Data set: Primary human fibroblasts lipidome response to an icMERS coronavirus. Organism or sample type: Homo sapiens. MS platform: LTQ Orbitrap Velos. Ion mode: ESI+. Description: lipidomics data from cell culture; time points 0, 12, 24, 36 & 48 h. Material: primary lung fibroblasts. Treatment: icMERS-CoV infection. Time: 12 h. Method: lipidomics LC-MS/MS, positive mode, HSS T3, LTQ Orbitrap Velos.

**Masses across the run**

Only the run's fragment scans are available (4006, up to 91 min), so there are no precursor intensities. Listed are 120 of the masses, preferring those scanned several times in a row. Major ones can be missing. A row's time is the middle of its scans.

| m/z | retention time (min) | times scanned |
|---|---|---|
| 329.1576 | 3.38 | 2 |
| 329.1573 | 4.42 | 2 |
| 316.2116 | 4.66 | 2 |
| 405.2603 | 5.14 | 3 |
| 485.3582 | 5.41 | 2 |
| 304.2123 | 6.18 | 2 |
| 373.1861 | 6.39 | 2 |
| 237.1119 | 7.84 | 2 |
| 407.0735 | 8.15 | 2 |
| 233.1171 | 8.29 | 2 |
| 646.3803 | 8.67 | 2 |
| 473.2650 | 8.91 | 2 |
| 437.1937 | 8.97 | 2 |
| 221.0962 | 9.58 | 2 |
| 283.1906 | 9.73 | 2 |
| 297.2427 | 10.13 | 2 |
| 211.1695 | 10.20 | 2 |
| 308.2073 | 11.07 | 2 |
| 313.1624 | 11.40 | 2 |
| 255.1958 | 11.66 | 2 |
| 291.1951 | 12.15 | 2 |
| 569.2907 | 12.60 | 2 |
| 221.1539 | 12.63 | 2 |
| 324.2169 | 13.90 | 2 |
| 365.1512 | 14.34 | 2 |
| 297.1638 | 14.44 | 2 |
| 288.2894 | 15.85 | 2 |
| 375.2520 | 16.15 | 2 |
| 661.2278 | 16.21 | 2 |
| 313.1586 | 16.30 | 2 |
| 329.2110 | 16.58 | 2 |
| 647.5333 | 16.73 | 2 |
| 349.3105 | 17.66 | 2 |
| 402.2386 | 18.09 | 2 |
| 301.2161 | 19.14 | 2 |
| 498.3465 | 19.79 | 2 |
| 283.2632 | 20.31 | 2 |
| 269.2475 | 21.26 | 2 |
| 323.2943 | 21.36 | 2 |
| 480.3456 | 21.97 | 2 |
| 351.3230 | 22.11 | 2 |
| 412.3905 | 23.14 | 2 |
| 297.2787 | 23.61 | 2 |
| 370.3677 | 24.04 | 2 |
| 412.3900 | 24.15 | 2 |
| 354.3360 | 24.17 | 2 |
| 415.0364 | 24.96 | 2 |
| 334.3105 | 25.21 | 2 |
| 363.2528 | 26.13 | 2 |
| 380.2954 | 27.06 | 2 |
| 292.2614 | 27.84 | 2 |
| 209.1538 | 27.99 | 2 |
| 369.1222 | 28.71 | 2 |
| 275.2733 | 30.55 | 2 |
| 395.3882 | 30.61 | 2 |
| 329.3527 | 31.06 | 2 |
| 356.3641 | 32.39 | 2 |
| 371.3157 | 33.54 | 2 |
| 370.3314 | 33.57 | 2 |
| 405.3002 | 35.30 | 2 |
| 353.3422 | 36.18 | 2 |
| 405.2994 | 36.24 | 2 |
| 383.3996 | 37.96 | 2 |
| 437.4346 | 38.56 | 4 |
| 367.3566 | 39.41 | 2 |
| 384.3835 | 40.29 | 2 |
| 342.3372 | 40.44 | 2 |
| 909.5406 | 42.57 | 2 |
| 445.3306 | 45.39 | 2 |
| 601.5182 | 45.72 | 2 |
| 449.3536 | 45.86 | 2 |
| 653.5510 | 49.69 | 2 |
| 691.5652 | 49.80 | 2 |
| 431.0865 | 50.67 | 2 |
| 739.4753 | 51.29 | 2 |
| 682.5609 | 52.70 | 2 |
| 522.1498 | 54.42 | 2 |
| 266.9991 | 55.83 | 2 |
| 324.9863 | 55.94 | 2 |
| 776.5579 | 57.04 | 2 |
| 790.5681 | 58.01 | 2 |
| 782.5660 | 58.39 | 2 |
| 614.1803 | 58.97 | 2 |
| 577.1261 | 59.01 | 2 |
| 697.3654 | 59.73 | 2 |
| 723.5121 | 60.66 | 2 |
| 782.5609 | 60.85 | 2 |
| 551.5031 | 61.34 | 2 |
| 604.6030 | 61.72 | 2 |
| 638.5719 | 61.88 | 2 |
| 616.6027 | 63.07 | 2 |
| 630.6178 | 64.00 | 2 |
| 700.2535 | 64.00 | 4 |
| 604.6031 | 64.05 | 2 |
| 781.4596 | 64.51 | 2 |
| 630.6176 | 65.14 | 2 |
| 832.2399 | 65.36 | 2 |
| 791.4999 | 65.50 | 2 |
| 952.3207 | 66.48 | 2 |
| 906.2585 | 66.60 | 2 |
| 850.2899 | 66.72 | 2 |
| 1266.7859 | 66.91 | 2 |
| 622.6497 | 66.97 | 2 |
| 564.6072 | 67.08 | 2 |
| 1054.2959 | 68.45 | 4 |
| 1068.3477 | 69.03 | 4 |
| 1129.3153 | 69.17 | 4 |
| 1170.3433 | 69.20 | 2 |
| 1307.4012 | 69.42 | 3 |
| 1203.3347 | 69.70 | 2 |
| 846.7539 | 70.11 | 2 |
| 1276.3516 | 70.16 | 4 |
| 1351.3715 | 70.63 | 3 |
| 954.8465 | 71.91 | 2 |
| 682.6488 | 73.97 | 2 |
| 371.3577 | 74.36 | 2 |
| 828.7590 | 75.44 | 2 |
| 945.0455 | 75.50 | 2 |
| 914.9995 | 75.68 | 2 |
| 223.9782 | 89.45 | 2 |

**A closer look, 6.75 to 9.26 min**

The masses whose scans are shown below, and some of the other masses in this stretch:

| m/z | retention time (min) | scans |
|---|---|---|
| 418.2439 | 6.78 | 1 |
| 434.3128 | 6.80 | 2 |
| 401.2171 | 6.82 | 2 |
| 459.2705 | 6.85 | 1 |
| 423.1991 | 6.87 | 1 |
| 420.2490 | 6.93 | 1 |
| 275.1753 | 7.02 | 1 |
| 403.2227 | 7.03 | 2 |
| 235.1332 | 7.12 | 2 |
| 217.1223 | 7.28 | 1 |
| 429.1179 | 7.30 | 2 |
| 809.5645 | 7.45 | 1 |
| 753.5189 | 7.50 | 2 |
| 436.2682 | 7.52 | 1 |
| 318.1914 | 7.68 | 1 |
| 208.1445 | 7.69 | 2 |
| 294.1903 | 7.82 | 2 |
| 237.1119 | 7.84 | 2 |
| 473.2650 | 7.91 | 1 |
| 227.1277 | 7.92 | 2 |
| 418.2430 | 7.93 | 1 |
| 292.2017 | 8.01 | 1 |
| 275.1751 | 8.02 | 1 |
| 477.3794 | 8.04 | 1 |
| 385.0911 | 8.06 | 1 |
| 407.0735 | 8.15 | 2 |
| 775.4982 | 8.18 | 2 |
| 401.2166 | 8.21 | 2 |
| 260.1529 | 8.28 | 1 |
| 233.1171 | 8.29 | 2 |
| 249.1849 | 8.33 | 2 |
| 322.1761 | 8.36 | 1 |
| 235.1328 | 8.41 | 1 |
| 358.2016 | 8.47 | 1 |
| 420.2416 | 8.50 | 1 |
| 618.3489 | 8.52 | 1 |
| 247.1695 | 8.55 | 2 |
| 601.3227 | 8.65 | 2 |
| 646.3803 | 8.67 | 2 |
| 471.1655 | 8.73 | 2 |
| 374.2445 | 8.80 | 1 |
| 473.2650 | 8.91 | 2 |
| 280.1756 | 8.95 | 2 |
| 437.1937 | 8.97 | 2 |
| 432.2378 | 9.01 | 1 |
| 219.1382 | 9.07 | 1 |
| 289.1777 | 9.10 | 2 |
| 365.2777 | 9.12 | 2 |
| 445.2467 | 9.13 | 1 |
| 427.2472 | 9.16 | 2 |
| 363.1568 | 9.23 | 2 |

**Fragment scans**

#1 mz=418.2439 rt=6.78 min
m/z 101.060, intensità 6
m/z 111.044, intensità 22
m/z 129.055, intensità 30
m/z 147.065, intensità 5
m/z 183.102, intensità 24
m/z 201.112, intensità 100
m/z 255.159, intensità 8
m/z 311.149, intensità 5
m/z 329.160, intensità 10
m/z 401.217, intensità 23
[M+NH4]+ of C20H32O8. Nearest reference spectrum (AA-BD)2 cylic, O=C1CCCCC(=O)OCCCCOC(=O)CCCCC(=O)OCCCCO1; the fit is partial, so an isomer is as likely.
Peaks: 101.060: C5H9O2+ | 111.044: C6H7O2+ | 129.055: C6H9O3+ | 147.065: C6H11O4+ | 183.102: C10H15O3+ | 201.112: C10H17O4+ | 255.159: C14H23O4+ | 401.217: C20H33O8+

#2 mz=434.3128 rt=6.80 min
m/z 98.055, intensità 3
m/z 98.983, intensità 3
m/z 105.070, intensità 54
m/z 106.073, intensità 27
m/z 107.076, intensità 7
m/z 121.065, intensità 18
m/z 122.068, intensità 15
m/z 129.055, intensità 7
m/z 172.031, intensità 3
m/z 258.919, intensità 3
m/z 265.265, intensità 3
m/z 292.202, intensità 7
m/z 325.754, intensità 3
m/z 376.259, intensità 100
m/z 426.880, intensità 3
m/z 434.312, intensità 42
Low-mass fragments fit 129.055 C6H9O3+, 121.065 C8H9O+, 105.070 C8H9+. No formula scored well. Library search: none.

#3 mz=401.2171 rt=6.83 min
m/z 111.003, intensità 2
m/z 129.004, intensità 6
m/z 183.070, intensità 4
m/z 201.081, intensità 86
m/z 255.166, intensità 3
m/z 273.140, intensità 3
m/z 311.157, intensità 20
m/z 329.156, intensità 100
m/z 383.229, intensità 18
Comes out with scan 1, and the two masses fit one molecule, C20H32O8, as [M+NH4]+ there and [M+H]+ here. That would make the ion C20H33O8+.

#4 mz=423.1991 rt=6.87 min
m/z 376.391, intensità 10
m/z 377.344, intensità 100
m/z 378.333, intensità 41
Ion formula C20H32NaO8+; adduct and structure open. This ion alone may not settle the call. Much of the strong signal is not assigned to this ion.

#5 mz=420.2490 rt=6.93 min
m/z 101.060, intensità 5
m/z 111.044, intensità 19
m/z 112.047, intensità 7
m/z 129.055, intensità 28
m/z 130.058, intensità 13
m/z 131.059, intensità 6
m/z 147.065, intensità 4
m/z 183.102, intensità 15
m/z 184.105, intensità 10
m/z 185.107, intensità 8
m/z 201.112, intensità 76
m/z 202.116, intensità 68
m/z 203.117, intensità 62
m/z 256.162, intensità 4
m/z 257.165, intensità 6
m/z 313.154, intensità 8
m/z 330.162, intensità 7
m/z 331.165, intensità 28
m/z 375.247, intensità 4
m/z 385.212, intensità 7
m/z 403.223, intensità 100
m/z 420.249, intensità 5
Losses from the precursor: NH3 to 403.223. Low-mass fragments fit 129.055 C6H9O3+, 111.044 C6H7O2+, 101.060 C5H9O2+. No formula scored well. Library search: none.

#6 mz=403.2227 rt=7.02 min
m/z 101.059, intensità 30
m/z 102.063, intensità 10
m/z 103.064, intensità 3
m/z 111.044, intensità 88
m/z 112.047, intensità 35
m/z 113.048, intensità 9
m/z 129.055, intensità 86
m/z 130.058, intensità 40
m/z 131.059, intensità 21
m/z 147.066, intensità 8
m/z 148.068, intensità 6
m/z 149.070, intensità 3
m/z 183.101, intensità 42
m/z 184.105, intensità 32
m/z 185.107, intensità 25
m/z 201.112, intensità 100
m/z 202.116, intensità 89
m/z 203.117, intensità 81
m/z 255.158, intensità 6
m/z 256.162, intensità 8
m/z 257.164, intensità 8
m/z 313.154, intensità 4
Probably not a sample metabolite as such: magnesium adduct ion, MgC16H35N4O4S+. (p = 0.52)

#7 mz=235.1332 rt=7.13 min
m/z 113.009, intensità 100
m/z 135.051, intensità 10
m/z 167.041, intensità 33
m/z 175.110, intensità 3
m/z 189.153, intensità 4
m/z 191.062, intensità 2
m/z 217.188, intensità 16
Ion formula C14H19O3+; adduct and structure open. A better scan would help confirm this. Much of the strong signal is not assigned to this ion.

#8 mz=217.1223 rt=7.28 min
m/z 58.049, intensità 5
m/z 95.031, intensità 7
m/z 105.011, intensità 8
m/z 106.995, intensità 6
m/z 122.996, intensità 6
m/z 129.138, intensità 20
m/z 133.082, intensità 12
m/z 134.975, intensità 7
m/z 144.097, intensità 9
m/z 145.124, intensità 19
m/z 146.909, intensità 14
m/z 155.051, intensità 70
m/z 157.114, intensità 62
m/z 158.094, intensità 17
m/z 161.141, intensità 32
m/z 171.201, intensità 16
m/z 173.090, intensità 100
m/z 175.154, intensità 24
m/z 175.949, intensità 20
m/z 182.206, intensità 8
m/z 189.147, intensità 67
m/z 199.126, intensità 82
Ion formula C14H17O2+; adduct and structure open. A better scan would help confirm this. Much of the strong signal is not assigned to this ion.

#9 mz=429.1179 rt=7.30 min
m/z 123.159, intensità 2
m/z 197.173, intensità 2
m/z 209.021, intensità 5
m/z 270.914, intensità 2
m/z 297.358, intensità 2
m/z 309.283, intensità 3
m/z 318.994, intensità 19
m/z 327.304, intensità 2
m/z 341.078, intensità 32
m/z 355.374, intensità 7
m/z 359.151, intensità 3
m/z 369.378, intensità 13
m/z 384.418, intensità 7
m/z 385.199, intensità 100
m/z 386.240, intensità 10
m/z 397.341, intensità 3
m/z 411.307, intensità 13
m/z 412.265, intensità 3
Ion formula C22H21O9+; adduct and structure open. A better scan would help confirm this. Much of the strong signal is not assigned to this ion.

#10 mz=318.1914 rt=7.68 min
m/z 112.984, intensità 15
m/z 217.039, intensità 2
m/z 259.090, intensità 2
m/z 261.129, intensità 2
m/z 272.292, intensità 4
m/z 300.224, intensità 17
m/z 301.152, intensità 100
Best ion formula, uncertain: C15H28NO6+. A better scan would help confirm this.

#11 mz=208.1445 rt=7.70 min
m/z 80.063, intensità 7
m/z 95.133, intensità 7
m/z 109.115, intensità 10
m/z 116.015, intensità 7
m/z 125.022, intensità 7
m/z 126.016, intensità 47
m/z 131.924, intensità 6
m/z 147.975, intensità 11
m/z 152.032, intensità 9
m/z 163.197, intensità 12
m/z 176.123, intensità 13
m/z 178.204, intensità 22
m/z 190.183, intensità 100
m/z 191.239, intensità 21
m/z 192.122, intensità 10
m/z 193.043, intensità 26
Best ion formula, uncertain: C11H18N3O+. A better scan would help confirm this. Much of the strong signal is not assigned to this ion.

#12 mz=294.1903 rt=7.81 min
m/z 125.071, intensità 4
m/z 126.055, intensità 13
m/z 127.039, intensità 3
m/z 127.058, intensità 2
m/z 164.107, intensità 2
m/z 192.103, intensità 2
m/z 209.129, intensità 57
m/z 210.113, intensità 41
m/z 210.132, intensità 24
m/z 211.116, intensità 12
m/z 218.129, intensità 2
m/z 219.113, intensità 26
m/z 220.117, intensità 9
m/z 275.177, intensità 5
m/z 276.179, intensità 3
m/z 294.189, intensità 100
Low-mass fragments fit 125.071 C6H9N2O+. No formula scored well. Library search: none.

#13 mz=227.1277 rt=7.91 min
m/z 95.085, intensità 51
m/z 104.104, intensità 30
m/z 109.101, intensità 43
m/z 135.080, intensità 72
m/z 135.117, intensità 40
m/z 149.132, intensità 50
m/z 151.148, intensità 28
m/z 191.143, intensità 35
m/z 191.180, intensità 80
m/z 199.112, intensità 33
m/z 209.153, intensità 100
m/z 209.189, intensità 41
Best ion formula, uncertain: C12H19O4+. A better scan would help confirm this.

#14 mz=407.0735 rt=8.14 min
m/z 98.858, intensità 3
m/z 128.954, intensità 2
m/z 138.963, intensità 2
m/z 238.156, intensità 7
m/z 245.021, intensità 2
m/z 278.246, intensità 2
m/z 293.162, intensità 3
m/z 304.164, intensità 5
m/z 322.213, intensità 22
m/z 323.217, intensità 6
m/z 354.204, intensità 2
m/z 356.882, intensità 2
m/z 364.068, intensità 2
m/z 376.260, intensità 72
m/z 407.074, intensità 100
Ion formula C20H16NaO8+; adduct and structure open. This ion alone may not settle the call.

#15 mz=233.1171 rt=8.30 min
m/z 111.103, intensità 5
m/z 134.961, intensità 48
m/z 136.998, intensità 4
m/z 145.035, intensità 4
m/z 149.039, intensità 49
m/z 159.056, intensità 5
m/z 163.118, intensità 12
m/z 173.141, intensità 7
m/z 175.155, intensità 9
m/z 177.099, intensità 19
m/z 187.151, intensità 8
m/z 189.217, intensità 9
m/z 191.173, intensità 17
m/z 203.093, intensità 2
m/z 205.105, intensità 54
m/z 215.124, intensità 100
Ion formula C14H17O3+; adduct and structure open. A better scan would help confirm this. Much of the strong signal is not assigned to this ion.

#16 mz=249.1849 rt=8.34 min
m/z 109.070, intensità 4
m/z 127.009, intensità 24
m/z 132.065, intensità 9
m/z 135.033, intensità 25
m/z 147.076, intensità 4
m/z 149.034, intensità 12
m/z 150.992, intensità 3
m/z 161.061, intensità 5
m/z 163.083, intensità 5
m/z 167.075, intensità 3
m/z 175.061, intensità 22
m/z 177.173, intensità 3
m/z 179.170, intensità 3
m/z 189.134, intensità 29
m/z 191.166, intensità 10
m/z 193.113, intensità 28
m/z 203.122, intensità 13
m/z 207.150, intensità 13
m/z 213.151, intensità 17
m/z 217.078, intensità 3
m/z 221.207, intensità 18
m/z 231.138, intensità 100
Ion formula C16H25O2+; adduct and structure open. A better scan would help confirm this. Much of the strong signal is not assigned to this ion.

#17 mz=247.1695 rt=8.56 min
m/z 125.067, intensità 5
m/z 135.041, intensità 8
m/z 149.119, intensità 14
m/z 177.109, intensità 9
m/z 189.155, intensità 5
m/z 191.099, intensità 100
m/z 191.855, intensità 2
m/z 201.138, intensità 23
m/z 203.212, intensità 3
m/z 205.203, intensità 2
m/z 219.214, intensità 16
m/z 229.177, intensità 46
Ion formula C16H23O2+; adduct and structure open. A better scan would help confirm this. Much of the strong signal is not assigned to this ion.

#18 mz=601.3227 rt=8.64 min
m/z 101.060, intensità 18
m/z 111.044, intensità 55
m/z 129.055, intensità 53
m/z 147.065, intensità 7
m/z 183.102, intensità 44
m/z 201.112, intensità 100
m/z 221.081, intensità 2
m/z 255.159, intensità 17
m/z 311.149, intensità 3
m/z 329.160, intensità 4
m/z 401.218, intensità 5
[M+H]+ of C30H48O12, probably (AA-BD)3 cyclic, O=C1CCCCC(=O)OCCCCOC(=O)CCCCC(=O)OCCCCOC(=O)CCCCC(=O)OCCCCO1. (p = 0.81). Likely class: Carboxylic acids and derivatives.
Structure candidates for C30H48O12 [M+H]+, most likely first: (AA-BD)3 cyclic, O=C1CCCCC(=O)OCCCCOC(=O)CCCCC(=O)OCCCCOC(=O)CCCCC(=O)OCCCCO1: 0.81 | none of these: 0.19
Peaks: 101.060: C5H9O2+ | 111.044: C6H7O2+ | 129.055: C6H9O3+ | 147.065: C6H11O4+ | 183.102: C10H15O3+ | 201.112: C10H17O4+ | 255.159: C14H23O4+ | 401.218: C20H33O8+

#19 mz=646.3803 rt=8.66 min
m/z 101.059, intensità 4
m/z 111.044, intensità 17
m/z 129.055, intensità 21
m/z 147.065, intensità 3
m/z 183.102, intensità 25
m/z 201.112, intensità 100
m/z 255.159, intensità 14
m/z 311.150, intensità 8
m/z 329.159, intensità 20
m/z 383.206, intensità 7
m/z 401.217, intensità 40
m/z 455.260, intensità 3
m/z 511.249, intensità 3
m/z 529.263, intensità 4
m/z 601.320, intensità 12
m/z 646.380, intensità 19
Best ion formula, uncertain: C32H56NO12+. (p = 0.65).
Structure candidates for C32H52O12 [M+NH4]+, most likely first: O=C1CCCCCCC(=O)OCCCCOC(=O)CCCCC(=O)OCCCCOC(=O)CCCCC(=O)OCCCCO1 (in silico): 0.10 | none of these: 0.90
Peaks: 101.059: C5H9O2+ | 111.044: C6H7O2+ | 129.055: C6H9O3+ | 183.102: C10H15O3+ | 201.112: C10H17O4+ | 255.159: C14H23O4+ | 311.150: C16H23O6+ | 329.159: C16H25O7+ | 383.206: C20H31O7+ | 401.217: C20H33O8+ | 529.263: C26H41O11+ | 601.320: C30H49O12+ | 646.380: precursor

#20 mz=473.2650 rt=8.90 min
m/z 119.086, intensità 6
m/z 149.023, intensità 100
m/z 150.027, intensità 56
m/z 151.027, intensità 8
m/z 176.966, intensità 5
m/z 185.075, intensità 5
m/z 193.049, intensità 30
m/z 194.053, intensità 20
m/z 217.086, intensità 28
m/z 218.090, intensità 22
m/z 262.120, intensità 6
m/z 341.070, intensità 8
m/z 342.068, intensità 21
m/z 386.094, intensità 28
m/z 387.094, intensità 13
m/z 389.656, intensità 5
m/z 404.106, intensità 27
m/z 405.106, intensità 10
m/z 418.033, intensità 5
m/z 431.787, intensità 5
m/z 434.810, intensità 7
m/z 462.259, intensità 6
Low-mass fragments fit 119.086 C9H11+. Ranked ion formulas (unconfirmed): C26H37N2O6+ 0.24. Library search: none.

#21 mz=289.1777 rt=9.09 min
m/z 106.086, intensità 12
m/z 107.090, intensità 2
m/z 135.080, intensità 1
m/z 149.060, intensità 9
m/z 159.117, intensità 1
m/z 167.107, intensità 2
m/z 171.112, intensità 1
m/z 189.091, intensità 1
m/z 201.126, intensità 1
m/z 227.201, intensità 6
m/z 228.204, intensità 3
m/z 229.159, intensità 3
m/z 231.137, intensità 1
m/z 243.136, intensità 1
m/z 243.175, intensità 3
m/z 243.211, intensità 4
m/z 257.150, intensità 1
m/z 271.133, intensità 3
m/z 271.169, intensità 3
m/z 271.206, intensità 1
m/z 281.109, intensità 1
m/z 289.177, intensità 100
Losses from the precursor: C2H6O to 243.136. Low-mass fragments fit 167.107 C10H15O2+. No formula scored well. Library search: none.

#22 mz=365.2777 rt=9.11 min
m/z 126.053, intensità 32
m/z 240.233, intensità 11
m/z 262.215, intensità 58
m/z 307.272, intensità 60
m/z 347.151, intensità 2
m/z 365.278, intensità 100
[M+Na]+ of C19H38N2O3; probably Lauramidopropyl betaine, CCCCCCCCCCCC(=O)NCCC[N+](C)(C)CC(=O)[O-] or a near isomer. (p = 0.75).
Peaks: 126.053: C4H9NNaO2+ | 240.233: C15H30NO+ | 262.215: C15H29NNaO+ | 307.272: C17H36N2NaO+ | 365.278: precursor

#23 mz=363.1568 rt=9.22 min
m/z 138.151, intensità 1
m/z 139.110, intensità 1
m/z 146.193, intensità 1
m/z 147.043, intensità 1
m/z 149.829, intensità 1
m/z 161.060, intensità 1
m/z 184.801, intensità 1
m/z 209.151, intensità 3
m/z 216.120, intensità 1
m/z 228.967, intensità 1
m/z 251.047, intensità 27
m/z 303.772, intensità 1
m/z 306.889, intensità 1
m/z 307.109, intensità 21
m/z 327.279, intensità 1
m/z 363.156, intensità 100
Ion formula C21H24NaO4+; adduct and structure open. This ion alone may not settle the call.

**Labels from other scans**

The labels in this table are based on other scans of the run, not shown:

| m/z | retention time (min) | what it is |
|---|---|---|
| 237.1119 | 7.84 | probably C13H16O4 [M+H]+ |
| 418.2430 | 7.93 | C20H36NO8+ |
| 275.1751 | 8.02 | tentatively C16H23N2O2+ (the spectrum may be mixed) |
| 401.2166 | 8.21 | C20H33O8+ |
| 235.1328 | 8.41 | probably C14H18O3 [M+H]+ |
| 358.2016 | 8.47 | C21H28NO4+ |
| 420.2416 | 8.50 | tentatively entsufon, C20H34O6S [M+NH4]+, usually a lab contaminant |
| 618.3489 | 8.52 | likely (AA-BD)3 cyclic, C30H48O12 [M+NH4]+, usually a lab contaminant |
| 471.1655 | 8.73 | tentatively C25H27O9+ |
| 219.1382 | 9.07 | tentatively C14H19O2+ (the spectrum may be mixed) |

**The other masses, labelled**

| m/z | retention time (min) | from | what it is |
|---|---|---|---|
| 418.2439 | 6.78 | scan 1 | tentatively (AA-BD)2 cylic or an isomer, C20H32O8 [M+NH4]+, usually a lab contaminant |
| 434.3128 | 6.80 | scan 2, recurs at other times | unknown (perhaps background, or a peak's tail) |
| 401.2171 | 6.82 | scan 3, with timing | probably [M+H]+ of the molecule that gives 418.2439 (tentatively (AA-BD)2 cylic or an isomer), usually a lab contaminant |
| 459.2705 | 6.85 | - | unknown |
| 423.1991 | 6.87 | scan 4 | probably C20H32NaO8+ (the spectrum may be mixed) |
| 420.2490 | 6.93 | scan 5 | unknown |
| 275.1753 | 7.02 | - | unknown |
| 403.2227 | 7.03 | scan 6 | probably a magnesium adduct ion |
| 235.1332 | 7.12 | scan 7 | probably C14H19O3+ (the spectrum may be mixed) |
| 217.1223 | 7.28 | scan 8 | probably C14H17O2+ (the spectrum may be mixed) |
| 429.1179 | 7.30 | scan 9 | probably C22H21O9+ (the spectrum may be mixed) |
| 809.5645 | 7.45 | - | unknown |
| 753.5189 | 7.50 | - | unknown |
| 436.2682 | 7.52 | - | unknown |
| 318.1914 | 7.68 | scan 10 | tentatively C15H28NO6+ |
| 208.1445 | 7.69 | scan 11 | tentatively C11H18N3O+ (the spectrum may be mixed) |
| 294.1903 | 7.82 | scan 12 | unknown |
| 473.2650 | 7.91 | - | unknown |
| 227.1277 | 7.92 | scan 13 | tentatively C12H19O4+ |
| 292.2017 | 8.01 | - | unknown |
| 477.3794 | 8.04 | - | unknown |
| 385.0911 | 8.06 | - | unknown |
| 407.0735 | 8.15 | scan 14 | probably C20H16NaO8+ |
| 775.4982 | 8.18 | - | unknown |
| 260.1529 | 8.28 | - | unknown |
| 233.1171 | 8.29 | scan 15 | probably C14H17O3+ (the spectrum may be mixed) |
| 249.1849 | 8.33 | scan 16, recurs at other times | probably C16H25O2+ (the spectrum may be mixed) (perhaps background, or a peak's tail) |
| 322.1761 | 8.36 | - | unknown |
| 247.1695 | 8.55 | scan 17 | probably C16H23O2+ (the spectrum may be mixed) |
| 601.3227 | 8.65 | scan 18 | likely (AA-BD)3 cyclic, C30H48O12 [M+H]+, usually a lab contaminant |
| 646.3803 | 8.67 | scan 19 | tentatively C32H56NO12+ |
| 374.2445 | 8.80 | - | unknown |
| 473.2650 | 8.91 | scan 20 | unknown |
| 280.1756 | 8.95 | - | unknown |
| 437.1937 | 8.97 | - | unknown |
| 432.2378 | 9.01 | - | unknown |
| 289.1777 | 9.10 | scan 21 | unknown |
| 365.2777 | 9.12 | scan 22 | likely Lauramidopropyl betaine or an isomer, C19H38N2O3 [M+Na]+, usually a lab contaminant |
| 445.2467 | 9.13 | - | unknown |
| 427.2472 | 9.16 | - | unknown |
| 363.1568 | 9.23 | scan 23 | probably C21H24NaO4+ |

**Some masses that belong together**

- At 6.78 min, 2 masses probably come from one molecule, tentatively (AA-BD)2 cylic or an isomer (C20H32O8), usually a lab contaminant: 418.2439 [M+NH4]+ and 401.2171 [M+H]+.